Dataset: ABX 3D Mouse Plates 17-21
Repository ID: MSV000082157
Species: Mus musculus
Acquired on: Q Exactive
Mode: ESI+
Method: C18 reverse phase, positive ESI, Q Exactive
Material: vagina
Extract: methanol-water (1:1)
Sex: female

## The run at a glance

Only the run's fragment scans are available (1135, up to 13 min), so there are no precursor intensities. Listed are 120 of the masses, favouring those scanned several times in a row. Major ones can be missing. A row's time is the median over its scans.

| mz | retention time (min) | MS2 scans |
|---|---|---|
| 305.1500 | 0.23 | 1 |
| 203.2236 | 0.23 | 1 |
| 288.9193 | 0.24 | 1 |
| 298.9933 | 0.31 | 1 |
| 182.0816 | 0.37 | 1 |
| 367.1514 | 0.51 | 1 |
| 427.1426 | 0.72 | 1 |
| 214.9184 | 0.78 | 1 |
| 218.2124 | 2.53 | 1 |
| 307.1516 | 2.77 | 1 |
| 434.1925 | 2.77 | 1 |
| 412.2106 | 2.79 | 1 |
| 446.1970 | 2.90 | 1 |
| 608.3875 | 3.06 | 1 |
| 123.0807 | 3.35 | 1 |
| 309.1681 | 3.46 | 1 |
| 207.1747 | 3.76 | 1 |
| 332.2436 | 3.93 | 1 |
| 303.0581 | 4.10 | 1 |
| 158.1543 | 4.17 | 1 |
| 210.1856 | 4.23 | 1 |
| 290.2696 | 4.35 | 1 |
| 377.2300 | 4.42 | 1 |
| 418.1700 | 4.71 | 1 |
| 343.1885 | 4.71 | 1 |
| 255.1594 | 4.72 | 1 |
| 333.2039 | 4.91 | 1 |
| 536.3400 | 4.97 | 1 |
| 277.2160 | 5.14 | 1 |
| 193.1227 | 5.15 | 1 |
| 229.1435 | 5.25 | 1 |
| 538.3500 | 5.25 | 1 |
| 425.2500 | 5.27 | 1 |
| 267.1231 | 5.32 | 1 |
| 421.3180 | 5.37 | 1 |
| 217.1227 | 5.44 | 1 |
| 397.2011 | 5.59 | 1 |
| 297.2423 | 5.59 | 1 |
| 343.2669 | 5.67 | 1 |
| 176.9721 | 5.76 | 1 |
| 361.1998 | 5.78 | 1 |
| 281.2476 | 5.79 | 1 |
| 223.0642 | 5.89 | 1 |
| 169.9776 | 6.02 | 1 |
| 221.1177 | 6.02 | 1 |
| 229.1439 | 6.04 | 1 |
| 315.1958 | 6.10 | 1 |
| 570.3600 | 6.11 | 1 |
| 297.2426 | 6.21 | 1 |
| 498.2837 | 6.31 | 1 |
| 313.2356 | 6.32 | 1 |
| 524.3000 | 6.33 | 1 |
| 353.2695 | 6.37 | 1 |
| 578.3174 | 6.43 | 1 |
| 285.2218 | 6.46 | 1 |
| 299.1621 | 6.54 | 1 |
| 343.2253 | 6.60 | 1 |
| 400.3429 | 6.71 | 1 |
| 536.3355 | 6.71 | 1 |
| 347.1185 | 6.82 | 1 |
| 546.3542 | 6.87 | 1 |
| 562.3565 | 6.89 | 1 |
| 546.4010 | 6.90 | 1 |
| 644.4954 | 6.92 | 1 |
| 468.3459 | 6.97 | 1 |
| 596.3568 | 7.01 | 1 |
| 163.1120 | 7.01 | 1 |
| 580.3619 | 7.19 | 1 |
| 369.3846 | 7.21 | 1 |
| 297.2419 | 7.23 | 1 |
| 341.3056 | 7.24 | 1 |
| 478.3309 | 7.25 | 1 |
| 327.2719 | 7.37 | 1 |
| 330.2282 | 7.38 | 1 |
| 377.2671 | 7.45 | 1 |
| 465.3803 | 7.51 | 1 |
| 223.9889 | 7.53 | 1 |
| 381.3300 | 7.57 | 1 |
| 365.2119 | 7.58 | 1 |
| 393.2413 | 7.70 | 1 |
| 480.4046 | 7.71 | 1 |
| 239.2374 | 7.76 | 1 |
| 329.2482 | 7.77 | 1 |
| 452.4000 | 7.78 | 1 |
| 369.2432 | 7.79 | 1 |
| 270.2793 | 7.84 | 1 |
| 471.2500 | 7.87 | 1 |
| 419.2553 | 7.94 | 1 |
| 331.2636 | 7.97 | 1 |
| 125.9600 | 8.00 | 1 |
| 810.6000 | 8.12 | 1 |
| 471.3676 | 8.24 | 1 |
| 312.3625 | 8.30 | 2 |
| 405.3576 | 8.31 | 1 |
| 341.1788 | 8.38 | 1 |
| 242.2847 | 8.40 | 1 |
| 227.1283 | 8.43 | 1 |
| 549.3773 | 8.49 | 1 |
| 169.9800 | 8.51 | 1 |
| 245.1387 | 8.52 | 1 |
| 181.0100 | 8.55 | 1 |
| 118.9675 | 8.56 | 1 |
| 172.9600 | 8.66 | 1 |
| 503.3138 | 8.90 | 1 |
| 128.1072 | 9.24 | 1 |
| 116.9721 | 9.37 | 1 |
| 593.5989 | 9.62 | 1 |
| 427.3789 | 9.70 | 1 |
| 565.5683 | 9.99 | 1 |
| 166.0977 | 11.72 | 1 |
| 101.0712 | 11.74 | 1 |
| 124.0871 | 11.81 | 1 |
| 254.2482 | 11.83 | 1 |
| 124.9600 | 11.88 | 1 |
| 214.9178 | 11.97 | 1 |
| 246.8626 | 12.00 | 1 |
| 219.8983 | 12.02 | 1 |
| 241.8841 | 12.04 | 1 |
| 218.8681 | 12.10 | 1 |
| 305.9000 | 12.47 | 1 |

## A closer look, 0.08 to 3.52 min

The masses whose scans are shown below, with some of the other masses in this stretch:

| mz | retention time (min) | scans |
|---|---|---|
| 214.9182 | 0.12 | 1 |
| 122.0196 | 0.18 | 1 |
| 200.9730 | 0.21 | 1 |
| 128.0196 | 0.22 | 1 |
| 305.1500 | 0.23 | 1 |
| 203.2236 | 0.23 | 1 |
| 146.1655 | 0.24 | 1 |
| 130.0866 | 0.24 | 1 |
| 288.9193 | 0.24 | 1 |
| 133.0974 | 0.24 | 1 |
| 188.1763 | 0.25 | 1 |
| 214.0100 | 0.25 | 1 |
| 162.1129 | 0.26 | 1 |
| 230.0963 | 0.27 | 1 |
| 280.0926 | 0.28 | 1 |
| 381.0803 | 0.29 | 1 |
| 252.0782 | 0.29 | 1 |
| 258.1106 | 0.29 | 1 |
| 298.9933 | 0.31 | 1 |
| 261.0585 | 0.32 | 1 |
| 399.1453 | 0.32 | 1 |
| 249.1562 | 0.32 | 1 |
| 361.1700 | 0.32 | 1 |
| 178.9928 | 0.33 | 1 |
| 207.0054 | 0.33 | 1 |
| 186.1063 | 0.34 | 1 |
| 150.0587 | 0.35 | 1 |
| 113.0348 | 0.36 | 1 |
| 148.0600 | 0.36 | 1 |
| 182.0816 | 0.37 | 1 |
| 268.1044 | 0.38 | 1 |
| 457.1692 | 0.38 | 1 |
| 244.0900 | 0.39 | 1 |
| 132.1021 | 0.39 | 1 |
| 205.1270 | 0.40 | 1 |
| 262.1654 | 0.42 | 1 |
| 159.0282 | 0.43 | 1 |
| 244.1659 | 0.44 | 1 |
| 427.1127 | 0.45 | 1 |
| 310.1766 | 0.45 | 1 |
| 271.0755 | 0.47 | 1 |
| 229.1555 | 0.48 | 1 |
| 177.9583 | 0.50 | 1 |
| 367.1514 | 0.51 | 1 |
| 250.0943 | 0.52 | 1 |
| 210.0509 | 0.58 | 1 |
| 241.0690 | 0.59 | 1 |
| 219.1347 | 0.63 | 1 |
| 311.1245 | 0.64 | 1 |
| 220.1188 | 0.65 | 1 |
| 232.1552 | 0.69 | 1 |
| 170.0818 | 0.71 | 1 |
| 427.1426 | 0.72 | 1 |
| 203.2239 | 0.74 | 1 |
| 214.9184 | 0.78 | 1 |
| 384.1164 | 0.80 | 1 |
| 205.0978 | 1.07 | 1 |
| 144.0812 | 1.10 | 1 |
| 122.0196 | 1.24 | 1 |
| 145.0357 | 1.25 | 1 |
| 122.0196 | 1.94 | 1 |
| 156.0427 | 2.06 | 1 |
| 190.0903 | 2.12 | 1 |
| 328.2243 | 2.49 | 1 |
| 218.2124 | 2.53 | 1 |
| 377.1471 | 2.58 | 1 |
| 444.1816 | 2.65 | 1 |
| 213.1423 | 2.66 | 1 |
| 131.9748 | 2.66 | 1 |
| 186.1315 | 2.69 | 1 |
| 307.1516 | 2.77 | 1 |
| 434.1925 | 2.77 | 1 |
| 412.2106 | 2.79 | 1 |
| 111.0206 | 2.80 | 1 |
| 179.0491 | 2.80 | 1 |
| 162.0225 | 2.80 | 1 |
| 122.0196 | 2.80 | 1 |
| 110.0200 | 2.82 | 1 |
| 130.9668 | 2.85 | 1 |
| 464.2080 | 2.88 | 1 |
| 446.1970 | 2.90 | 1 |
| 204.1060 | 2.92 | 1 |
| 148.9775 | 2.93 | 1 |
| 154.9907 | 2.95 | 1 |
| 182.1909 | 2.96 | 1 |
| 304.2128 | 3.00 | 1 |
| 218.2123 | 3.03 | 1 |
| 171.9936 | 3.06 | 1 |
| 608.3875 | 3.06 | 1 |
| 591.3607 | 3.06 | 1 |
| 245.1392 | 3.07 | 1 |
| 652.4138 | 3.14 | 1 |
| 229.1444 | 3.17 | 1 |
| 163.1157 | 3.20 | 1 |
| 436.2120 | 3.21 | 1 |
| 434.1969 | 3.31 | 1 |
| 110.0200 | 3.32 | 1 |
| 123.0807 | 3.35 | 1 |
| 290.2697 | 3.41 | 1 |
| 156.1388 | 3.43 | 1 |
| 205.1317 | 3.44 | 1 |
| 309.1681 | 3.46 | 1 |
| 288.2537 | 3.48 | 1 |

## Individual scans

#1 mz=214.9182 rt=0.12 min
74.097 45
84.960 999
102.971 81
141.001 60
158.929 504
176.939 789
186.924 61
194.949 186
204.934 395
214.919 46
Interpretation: Reads as inorganic or metal-containing ion.

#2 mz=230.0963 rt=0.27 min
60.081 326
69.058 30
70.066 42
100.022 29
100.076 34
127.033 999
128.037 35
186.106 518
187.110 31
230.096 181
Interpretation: [M+H]+ of Ergothioneine (C9H15N3O2S); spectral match. C[N+](C)(C)C(Cc1c[nH]c(=S)[nH]1)C(=O)[O-].
Fragment ions: 60.081: C3H10N+ protonated trimethylamine | 100.022: C4H6NS+ | 127.033: C5H7N2S+ | 186.106: C8H16N3S+ (loss of CO2) | 230.096: C9H16N3O2S+ precursor

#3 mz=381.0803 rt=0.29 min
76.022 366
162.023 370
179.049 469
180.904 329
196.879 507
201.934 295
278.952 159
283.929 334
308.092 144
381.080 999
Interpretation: Reads as inorganic or metal-containing ion. A better scan would help confirm this.

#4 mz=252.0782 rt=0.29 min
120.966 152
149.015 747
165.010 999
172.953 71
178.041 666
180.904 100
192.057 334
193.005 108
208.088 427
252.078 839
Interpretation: Comes out with scan 2, and together they fit one molecule, C9H15N3O2S, as [M+H]+ there and [M+Na]+ here. [M+Na]+ of C9H15N3O2S; best candidate, uncertain: Ergothioneine, C[N+](C)(C)C(Cc1cnc([S-])[nH]1)C(=O)O.
Fragment ions: 149.015: C5H6N2NaS+ | 165.010: C5H6N2NaOS+ (loss of C4H9NO) | 178.041: C6H9N3NaS+ (loss of C3H6O2) | 192.057: C7H11N3NaS+ (loss of C2H4O2) | 193.005: C6H6N2NaO2S+ (loss of C3H9N) | 208.088: C8H15N3NaS+ (loss of CO2) | 252.078: C9H15N3NaO2S+ precursor
Possible structures for C9H15N3O2S [M+Na]+ (probability): Ergothioneine, C[N+](C)(C)C(Cc1cnc([S-])[nH]1)C(=O)O (0.50) | something else (0.50)

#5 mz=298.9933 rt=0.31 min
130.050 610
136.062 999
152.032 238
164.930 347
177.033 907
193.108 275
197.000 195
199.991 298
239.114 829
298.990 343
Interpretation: No formula scored well. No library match.

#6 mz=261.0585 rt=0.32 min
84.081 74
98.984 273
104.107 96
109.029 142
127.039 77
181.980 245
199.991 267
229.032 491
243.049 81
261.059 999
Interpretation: Precursor loses H2O to 243.049, CH4O to 229.032. Low-mass fragments fit 109.029 C6H5O2+. No formula scored well. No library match.

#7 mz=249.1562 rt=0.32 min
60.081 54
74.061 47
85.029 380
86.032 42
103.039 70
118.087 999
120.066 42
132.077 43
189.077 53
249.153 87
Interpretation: Low-mass fragments fit 118.087 C5H12NO2+, 85.029 C4H5O2+, 60.081 C3H10N+. Possible markers: 85.029 (the acylcarnitine marker). Formula candidates: C9H21N4O4+, score 0.24. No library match.

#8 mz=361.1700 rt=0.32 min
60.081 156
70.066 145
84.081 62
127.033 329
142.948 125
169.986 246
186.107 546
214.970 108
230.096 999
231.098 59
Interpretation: Low-mass fragments fit 84.081 C5H10N+, 70.066 C4H8N+, 60.081 C3H10N+. Formula candidates: C18H25N4O2S+, score 0.22. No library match.

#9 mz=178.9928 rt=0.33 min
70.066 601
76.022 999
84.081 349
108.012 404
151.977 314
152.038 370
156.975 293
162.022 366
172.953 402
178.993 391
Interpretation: No formula scored well. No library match.

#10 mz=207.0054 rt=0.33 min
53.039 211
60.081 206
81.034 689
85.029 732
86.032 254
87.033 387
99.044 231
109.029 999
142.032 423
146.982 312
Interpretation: Ion formula probably C6H8O6P+.
Fragment ions: 53.039: C4H5+ | 81.034: C5H5O+ | 85.029: C4H5O2+ | 99.044: C5H7O2+ | 109.029: C6H5O2+ (loss of H3PO4)

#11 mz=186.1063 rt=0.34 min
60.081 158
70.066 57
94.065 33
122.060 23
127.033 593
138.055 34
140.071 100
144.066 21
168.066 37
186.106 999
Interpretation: Ion formula C8H16N3S+; adduct and structure open. A better scan would help confirm this.
Fragment ions: 60.081: C3H10N+ | 70.066: C4H8N+ | 94.065: C6H8N+ (loss of C2H8N2S) | 127.033: C5H7N2S+ (loss of C3H9N) | 186.106: C8H16N3S+ precursor
Possible structures for C8H16N3S [M]+ (probability): C[N+](C)(C)CCc1csc(N)n1 (in silico) (0.06) | C[N+](C)(C)CCSc1ncc[nH]1 (in silico) (0.05) | something else (0.89)

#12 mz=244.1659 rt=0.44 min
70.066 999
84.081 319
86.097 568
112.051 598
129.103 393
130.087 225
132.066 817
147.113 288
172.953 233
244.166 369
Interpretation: Tentatively Lysylproline, NCCCCC(N)C(=O)N1CCCC1C(=O)O or a related isomer (C11H21N3O3, [M+H]+).
Fragment ions: 70.066: C4H8N+ | 84.081: C5H10N+ | 86.097: C5H12N+ | 112.051: C4H6N3O+ | 129.103: C6H13N2O+ | 130.087: C6H12NO2+ | 132.066: C5H10NO3+ | 147.113: C6H15N2O2+ (loss of C5H7NO) | 244.166: C11H22N3O3+ precursor
Possible structures for C11H21N3O3 [M+H]+ (probability): Lysylproline, NCCCCC(N)C(=O)N1CCCC1C(=O)O (0.23) | something else (0.77)

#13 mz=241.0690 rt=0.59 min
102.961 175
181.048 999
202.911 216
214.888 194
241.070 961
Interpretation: Ion C9H14NaO6+, likely [M+Na]+ of C9H14O6; structure open.
Fragment ions: 181.048: C7H10NaO4+ (loss of C2H4O2) | 241.070: C9H14NaO6+ precursor
Possible structures for C9H14O6 [M+Na]+ (probability): triacetin, CC(=O)OCC(COC(C)=O)OC(C)=O (0.44) | something else (0.56)

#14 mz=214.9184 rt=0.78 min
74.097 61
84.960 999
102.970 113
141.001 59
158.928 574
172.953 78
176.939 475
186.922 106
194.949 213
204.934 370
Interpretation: Reads as inorganic or metal-containing ion.

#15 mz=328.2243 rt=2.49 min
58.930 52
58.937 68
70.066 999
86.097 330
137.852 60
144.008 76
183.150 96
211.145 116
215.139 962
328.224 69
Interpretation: Ion C16H30N3O4+, likely [M+H]+ of C16H29N3O4; structure open.
Fragment ions: 70.066: C4H8N+ | 86.097: C5H12N+ | 183.150: C10H19N2O+ | 211.145: C11H19N2O2+ | 215.139: C10H19N2O3+ | 328.224: C16H30N3O4+ precursor
Possible structures for C16H29N3O4 [M+H]+ (probability): Ile-Pro-Val, CCC(C)C(N)C(=O)N1CCCC1C(=O)NC(C(=O)O)C(C)C (0.28) | Leu-Pro-Val, CC(C)CC(N)C(=O)N1CCCC1C(=O)NC(C(=O)O)C(C)C (0.10) | CCC(C)C(NC(=O)C1CCCN1C(=O)C(N)C(C)C)C(=O)O (0.03) | something else (0.59)

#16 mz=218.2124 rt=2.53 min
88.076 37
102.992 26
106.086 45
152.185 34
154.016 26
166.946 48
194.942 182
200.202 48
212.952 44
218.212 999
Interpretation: Ion formula C12H28NO2+; adduct and structure open.

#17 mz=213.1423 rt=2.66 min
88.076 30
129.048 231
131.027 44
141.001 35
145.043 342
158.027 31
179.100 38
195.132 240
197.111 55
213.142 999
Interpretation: Precursor loses H2O to 195.132. No formula scored well. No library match.

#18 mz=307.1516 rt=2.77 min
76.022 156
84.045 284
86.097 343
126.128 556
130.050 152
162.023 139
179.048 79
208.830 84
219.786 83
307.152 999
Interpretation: Low-mass fragments fit 130.050 C5H8NO3+, 126.128 C8H16N+, 86.097 C5H12N+, 84.045 C4H6NO+. Possible markers: 86.097 (leucine or isoleucine immonium), 84.045 (glutamate or glutamine fragment). Formula candidates: C13H27N2O2S2+, score 0.13. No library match.

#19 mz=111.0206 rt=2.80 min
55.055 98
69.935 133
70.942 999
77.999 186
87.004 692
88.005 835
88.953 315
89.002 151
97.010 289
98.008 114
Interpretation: Reads as inorganic or metal-containing ion. A better scan would help confirm this.

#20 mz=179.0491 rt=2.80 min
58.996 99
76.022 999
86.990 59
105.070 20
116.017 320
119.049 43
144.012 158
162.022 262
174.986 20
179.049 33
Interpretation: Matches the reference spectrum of Cys-gly. Formula C5H10N2O3S, ion [M+H]+, structure C(=O)(O)CN=C(O)C(N)CS.
Fragment ions: 58.996: C2H3S+ | 76.022: C2H6NS+ | 86.990: C3H3OS+ (loss of C2H8N2O2) | 116.017: C4H6NOS+ (loss of CH5NO2) | 144.012: C5H6NO2S+ (loss of H2O + NH3) | 162.022: C5H8NO3S+ (loss of NH3) | 179.049: C5H11N2O3S+ precursor

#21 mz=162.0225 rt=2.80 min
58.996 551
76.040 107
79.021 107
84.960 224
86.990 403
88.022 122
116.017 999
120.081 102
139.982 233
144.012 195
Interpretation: Comes out with scan 20, and the two masses fit one molecule, C5H10N2O3S, as [M+H]+ there and [M+H-NH3]+ here. So this ion is probably C5H8NO3S+.
Fragment ions: 58.996: C2H3S+ | 76.040: C2H6NO2+ (loss of C3H2OS) | 79.021: C2H7OS+ (loss of C3HNO2) | 86.990: C3H3OS+ (loss of C2H5NO2) | 88.022: C3H6NS+ (loss of C2H2O3) | 116.017: C4H6NOS+ (loss of CH2O2) | 144.012: C5H6NO2S+ (loss of H2O)

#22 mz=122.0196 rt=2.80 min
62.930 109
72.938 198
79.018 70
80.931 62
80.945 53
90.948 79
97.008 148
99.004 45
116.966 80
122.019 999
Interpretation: No formula scored well. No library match.

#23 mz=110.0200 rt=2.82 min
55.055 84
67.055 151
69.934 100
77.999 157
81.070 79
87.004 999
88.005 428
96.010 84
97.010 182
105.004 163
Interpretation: Reads as inorganic or metal-containing ion.

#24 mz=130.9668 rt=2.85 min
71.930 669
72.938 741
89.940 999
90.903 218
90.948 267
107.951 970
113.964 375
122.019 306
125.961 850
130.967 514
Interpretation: Probably not a sample metabolite as such: iron adduct ion, FeC2H5NO2+.

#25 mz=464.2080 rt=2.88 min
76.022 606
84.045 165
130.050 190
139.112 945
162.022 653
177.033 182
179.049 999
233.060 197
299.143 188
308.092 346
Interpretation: [M+H]+ of C19H33N3O8S. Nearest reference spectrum 4-hydroxynonenal glutathione, CCCCCC(O)C(CC=O)SCC(NC(=O)CCC(N)C(=O)O)C(=O)NCC(=O)O; the fit is partial, so an isomer is as likely.
Fragment ions: 76.022: C2H6NS+ | 84.045: C4H6NO+ | 130.050: C5H8NO3+ | 139.112: C9H15O+ | 162.022: C5H8NO3S+ | 308.092: C10H18N3O6S+

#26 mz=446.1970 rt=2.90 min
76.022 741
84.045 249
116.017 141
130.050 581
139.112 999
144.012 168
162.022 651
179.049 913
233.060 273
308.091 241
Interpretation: Comes out with scan 25, and the two masses fit one molecule, C19H33N3O8S, as [M+H]+ there and [M+H-H2O]+ here. So this ion is probably C19H32N3O7S+.
Fragment ions: 76.022: C2H6NS+ | 84.045: C4H6NO+ | 116.017: C4H6NOS+ | 130.050: C5H8NO3+ | 139.112: C9H15O+ | 144.012: C5H6NO2S+ | 162.022: C5H8NO3S+ | 308.091: C10H18N3O6S+

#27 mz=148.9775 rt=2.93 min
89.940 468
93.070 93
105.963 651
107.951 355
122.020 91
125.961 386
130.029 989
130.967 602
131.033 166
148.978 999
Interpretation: Reads as inorganic or metal-containing ion.

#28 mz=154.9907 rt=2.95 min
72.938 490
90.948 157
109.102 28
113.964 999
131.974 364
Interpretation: Reads as inorganic or metal-containing ion.

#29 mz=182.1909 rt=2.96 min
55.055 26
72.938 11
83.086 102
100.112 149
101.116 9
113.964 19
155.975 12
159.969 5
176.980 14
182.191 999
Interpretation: Ion formula C12H24N+; adduct and structure open.
Fragment ions: 55.055: C4H7+ | 83.086: C6H11+ (loss of C6H13N) | 100.112: C6H14N+ (loss of C6H10) | 182.191: C12H24N+ precursor

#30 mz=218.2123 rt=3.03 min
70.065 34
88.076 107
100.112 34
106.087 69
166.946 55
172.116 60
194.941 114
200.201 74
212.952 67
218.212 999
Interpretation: Ion formula C12H28NO2+; adduct and structure open.

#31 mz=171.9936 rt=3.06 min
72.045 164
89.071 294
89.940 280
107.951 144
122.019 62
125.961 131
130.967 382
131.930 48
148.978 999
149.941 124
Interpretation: Reads as inorganic or metal-containing ion.

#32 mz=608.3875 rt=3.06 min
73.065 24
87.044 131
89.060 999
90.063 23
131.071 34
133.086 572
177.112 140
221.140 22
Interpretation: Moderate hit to HO-PEG13-OH, OCCOCCOCCOCCOCCOCCOCCOCCOCCOCCOCCOCCOCCO; C26H54O14 as [M+NH4]+. The formula is firmer than the structure.
Fragment ions: 73.065: C4H9O+ | 87.044: C4H7O2+ | 89.060: C4H9O2+ | 133.086: C6H13O3+ | 177.112: C8H17O4+ | 221.140: C10H21O5+

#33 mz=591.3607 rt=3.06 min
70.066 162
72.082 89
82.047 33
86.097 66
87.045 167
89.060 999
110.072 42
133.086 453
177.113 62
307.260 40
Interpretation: Comes out with scan 32, and the two masses fit one molecule, C26H54O14, as [M+NH4]+ there and [M+H]+ here. Without that clue: Low-mass fragments fit 133.086 C6H13O3+, 89.060 C4H9O2+, 87.045 C4H7O2+, 86.097 C5H12N+, 72.082 C4H10N+, 70.066 C4H8N+. Possible markers: 133.086 (polyethylene glycol unit), 89.060 (polyethylene glycol unit), 70.066 (proline immonium). Formula candidates: C27H51N4O10+, score 0.13. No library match.

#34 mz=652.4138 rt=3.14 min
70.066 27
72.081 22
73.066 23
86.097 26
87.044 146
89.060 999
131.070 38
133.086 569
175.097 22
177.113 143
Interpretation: Level 3: C28H58O15 | [M+NH4]+ | HO-PEG14-OH or isomer | OCCOCCOCCOCCOCCOCCOCCOCCOCCOCCOCCOCCOCCOCCO.
Fragment ions: 73.066: C4H9O+ | 87.044: C4H7O2+ | 89.060: C4H9O2+ | 131.070: C6H11O3+ | 133.086: C6H13O3+ | 175.097: C8H15O4+ | 177.113: C8H17O4+

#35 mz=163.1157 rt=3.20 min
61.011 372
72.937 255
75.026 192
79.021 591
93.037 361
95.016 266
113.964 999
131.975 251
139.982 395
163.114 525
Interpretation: No formula scored well. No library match.

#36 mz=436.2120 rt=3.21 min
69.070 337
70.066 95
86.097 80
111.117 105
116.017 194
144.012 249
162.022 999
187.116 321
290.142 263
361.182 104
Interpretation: Ion C18H34N3O7S+, likely [M+H]+ of C18H33N3O7S; structure open.
Fragment ions: 69.070: C5H9+ | 70.066: C4H8N+ | 86.097: C5H12N+ | 111.117: C8H15+ | 116.017: C4H6NOS+ | 144.012: C5H6NO2S+ | 162.022: C5H8NO3S+ | 187.116: C10H19OS+ | 290.142: C13H24NO4S+
Possible structures for C18H33N3O7S [M+H]+ (probability): NC(CCC(=O)NC(CSCCCCCCCCO)C(=O)NCC(=O)O)C(=O)O (in silico) (0.09) | CCCCCC(CCO)SCC(NC(=O)CCC(N)C(=O)O)C(=O)NCC(=O)O (in silico) (0.06) | something else (0.85)

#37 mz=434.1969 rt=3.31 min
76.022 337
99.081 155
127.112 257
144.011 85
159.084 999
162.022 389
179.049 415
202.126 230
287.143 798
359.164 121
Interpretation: Ion C18H32N3O7S+, likely [M+H]+ of C18H31N3O7S; structure open. Likely class: Carboxylic acids and derivatives.
Fragment ions: 76.022: C2H6NS+ | 99.081: C6H11O+ | 127.112: C8H15O+ | 144.011: C5H6NO2S+ | 159.084: C8H15OS+ | 162.022: C5H8NO3S+ | 202.126: C10H20NOS+ | 287.143: C13H23N2O3S+ | 359.164: C16H27N2O5S+ (loss of C2H5NO2)
Possible structures for C18H31N3O7S [M+H]+ (probability): CCCCCC(=O)CCSCC(NC(=O)CCC(N)C(=O)O)C(=O)NCC(=O)O (in silico) (0.21) | something else (0.79)

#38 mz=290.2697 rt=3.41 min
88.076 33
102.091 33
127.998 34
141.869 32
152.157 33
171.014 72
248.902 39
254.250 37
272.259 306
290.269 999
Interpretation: Ion formula C16H36NO3+; adduct and structure open.
Fragment ions: 272.259: C16H34NO2+ (loss of H2O) | 290.269: C16H36NO3+ precursor

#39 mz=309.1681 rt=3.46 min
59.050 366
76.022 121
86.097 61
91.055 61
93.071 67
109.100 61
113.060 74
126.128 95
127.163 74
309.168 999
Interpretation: Low-mass fragments fit 126.128 C8H16N+, 113.060 C6H9O2+, 93.071 C7H9+, 91.055 C7H7+, 86.097 C5H12N+, 59.050 C3H7O+. Possible markers: 91.055 (benzyl or tropylium), 86.097 (leucine or isoleucine immonium). No formula scored well. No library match.

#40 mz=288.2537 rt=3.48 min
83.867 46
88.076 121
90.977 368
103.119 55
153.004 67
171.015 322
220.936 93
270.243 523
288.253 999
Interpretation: Precursor loses H2O to 270.243. Low-mass fragments fit 88.076 C4H10NO+. No formula scored well. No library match.

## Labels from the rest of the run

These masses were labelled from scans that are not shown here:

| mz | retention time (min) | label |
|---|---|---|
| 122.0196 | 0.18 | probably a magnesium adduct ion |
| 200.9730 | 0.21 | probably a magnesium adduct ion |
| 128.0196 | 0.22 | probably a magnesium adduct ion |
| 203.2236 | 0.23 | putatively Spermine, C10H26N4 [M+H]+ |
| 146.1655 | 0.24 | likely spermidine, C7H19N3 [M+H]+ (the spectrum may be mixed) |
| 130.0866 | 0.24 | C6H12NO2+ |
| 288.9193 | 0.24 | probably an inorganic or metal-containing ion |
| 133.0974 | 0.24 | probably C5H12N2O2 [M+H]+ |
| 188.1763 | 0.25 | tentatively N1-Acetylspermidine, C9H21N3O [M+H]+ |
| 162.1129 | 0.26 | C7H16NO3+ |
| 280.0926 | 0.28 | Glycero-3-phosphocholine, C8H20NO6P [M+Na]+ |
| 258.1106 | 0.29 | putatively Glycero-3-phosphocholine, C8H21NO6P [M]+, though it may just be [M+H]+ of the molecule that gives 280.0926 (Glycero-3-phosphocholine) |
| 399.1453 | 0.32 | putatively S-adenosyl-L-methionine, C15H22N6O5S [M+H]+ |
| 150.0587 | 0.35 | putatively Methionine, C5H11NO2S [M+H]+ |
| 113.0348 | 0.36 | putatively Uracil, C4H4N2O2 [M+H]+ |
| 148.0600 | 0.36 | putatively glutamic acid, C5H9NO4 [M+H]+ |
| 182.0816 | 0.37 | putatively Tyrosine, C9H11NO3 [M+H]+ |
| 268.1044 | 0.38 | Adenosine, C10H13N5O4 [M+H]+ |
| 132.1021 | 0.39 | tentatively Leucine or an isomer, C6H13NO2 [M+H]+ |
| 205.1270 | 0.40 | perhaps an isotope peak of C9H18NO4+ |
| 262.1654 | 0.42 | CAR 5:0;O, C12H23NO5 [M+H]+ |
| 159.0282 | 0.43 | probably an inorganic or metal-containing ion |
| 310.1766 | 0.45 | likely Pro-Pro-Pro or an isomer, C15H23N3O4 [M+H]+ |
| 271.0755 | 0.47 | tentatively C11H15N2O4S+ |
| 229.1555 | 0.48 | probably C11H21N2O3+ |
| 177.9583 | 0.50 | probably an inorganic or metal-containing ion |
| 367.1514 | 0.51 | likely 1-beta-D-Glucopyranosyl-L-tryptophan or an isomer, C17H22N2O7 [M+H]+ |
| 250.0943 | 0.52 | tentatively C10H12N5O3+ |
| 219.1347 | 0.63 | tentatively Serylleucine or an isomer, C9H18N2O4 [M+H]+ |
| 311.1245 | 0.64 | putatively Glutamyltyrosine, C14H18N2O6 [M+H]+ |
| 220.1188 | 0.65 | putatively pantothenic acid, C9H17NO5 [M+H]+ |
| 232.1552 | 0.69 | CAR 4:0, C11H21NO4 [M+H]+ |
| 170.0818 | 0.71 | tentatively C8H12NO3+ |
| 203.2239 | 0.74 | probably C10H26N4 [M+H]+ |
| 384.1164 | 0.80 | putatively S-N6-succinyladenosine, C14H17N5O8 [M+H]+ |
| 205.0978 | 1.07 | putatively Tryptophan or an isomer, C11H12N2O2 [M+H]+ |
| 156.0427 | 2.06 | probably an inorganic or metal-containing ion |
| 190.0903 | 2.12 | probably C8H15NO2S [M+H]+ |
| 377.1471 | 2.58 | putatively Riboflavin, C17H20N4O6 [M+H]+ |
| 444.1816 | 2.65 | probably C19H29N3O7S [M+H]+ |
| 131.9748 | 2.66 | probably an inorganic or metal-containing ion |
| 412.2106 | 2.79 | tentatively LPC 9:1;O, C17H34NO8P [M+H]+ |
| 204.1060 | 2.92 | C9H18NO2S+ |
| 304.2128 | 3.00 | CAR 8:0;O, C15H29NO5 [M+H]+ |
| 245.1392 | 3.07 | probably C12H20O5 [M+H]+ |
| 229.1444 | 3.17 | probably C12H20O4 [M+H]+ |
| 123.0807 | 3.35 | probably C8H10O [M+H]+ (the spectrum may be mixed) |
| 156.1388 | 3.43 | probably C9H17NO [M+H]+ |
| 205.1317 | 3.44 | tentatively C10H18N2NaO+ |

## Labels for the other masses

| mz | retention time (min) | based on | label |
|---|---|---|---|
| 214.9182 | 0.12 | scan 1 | probably an inorganic or metal-containing ion |
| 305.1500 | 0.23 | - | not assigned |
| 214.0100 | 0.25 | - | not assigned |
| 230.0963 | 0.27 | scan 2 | putatively Ergothioneine, C9H15N3O2S [M+H]+ |
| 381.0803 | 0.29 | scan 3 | probably an inorganic or metal-containing ion |
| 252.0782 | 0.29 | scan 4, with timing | probably [M+Na]+ of the molecule that gives 230.0963 (putatively Ergothioneine) |
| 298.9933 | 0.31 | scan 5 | not assigned |
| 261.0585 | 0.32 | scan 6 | not assigned |
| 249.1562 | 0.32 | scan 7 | not assigned |
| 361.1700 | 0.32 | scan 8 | not assigned |
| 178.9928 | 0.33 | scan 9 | not assigned |
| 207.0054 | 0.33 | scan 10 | tentatively C6H8O6P+ |
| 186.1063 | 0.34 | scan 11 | probably C8H16N3S+ |
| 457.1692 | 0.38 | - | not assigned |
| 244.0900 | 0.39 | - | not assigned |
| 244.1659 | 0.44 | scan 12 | tentatively Lysylproline or an isomer, C11H21N3O3 [M+H]+ |
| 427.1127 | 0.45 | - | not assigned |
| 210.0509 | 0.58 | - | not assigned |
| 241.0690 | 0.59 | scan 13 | probably C9H14O6 [M+Na]+ |
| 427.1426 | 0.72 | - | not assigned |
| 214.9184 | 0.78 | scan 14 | probably an inorganic or metal-containing ion |
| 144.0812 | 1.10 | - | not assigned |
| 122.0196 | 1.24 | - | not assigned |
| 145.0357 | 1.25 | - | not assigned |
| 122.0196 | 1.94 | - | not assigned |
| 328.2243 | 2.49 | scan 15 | probably C16H29N3O4 [M+H]+ |
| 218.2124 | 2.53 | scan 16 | probably C12H28NO2+ |
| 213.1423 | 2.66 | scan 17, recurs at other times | not assigned (perhaps background, or a peak's tail) |
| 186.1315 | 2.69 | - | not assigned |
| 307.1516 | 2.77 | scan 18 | not assigned |
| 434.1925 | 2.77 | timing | probably [M+Na]+ of the molecule that gives 412.2106 (tentatively LPC 9:1;O) |
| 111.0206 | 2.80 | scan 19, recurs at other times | probably an inorganic or metal-containing ion (perhaps background, or a peak's tail) |
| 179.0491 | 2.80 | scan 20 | putatively Cys-gly, C5H10N2O3S [M+H]+ |
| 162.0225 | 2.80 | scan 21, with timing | probably [M+H-NH3]+ of the molecule that gives 179.0491 (putatively Cys-gly) |
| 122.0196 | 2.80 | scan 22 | not assigned |
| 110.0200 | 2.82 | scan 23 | probably an inorganic or metal-containing ion |
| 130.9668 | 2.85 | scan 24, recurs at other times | probably an iron adduct ion (perhaps background, or a peak's tail) |
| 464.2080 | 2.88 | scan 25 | tentatively 4-hydroxynonenal glutathione or an isomer, C19H33N3O8S [M+H]+ |
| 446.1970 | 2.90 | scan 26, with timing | probably [M+H-H2O]+ of the molecule that gives 464.2080 (tentatively 4-hydroxynonenal glutathione or an isomer) |
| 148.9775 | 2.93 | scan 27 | probably an inorganic or metal-containing ion |
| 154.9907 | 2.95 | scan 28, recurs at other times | probably an inorganic or metal-containing ion (perhaps background, or a peak's tail) |
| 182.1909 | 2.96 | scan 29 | C12H24N+ |
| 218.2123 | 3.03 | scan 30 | probably C12H28NO2+ |
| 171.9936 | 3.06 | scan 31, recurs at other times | probably an inorganic or metal-containing ion (perhaps background, or a peak's tail) |
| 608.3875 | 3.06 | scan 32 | tentatively HO-PEG13-OH or an isomer, C26H54O14 [M+NH4]+, usually a lab contaminant |
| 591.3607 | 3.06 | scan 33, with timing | probably [M+H]+ of the molecule that gives 608.3875 (tentatively HO-PEG13-OH or an isomer), usually a lab contaminant |
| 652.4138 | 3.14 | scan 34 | tentatively HO-PEG14-OH or an isomer, C28H58O15 [M+NH4]+, usually a lab contaminant |
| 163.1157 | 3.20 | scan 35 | not assigned |
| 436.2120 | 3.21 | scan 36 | probably C18H33N3O7S [M+H]+ |
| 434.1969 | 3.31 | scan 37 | probably C18H31N3O7S [M+H]+ |
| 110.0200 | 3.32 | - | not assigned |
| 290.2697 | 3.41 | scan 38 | C16H36NO3+ |
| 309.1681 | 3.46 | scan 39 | not assigned |
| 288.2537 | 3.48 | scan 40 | not assigned |

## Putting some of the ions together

- At 0.27 min, 2 masses probably come from one molecule, putatively Ergothioneine (C9H15N3O2S): 230.0963 [M+H]+ and 252.0782 [M+Na]+.
- At 2.79 min, 2 masses probably come from one molecule, tentatively LPC 9:1;O (C17H34NO8P): 412.2106 [M+H]+ and 434.1925 [M+Na]+.
- At 2.80 min, 2 masses probably come from one molecule, putatively Cys-gly (C5H10N2O3S): 179.0491 [M+H]+ and 162.0225 [M+H-NH3]+.
- At 2.88 min, 2 masses probably come from one molecule, tentatively 4-hydroxynonenal glutathione or an isomer (C19H33N3O8S): 464.2080 [M+H]+ and 446.1970 [M+H-H2O]+.
- At 3.06 min, 2 masses probably come from one molecule, tentatively HO-PEG13-OH or an isomer (C26H54O14), usually a lab contaminant: 608.3875 [M+NH4]+ and 591.3607 [M+H]+.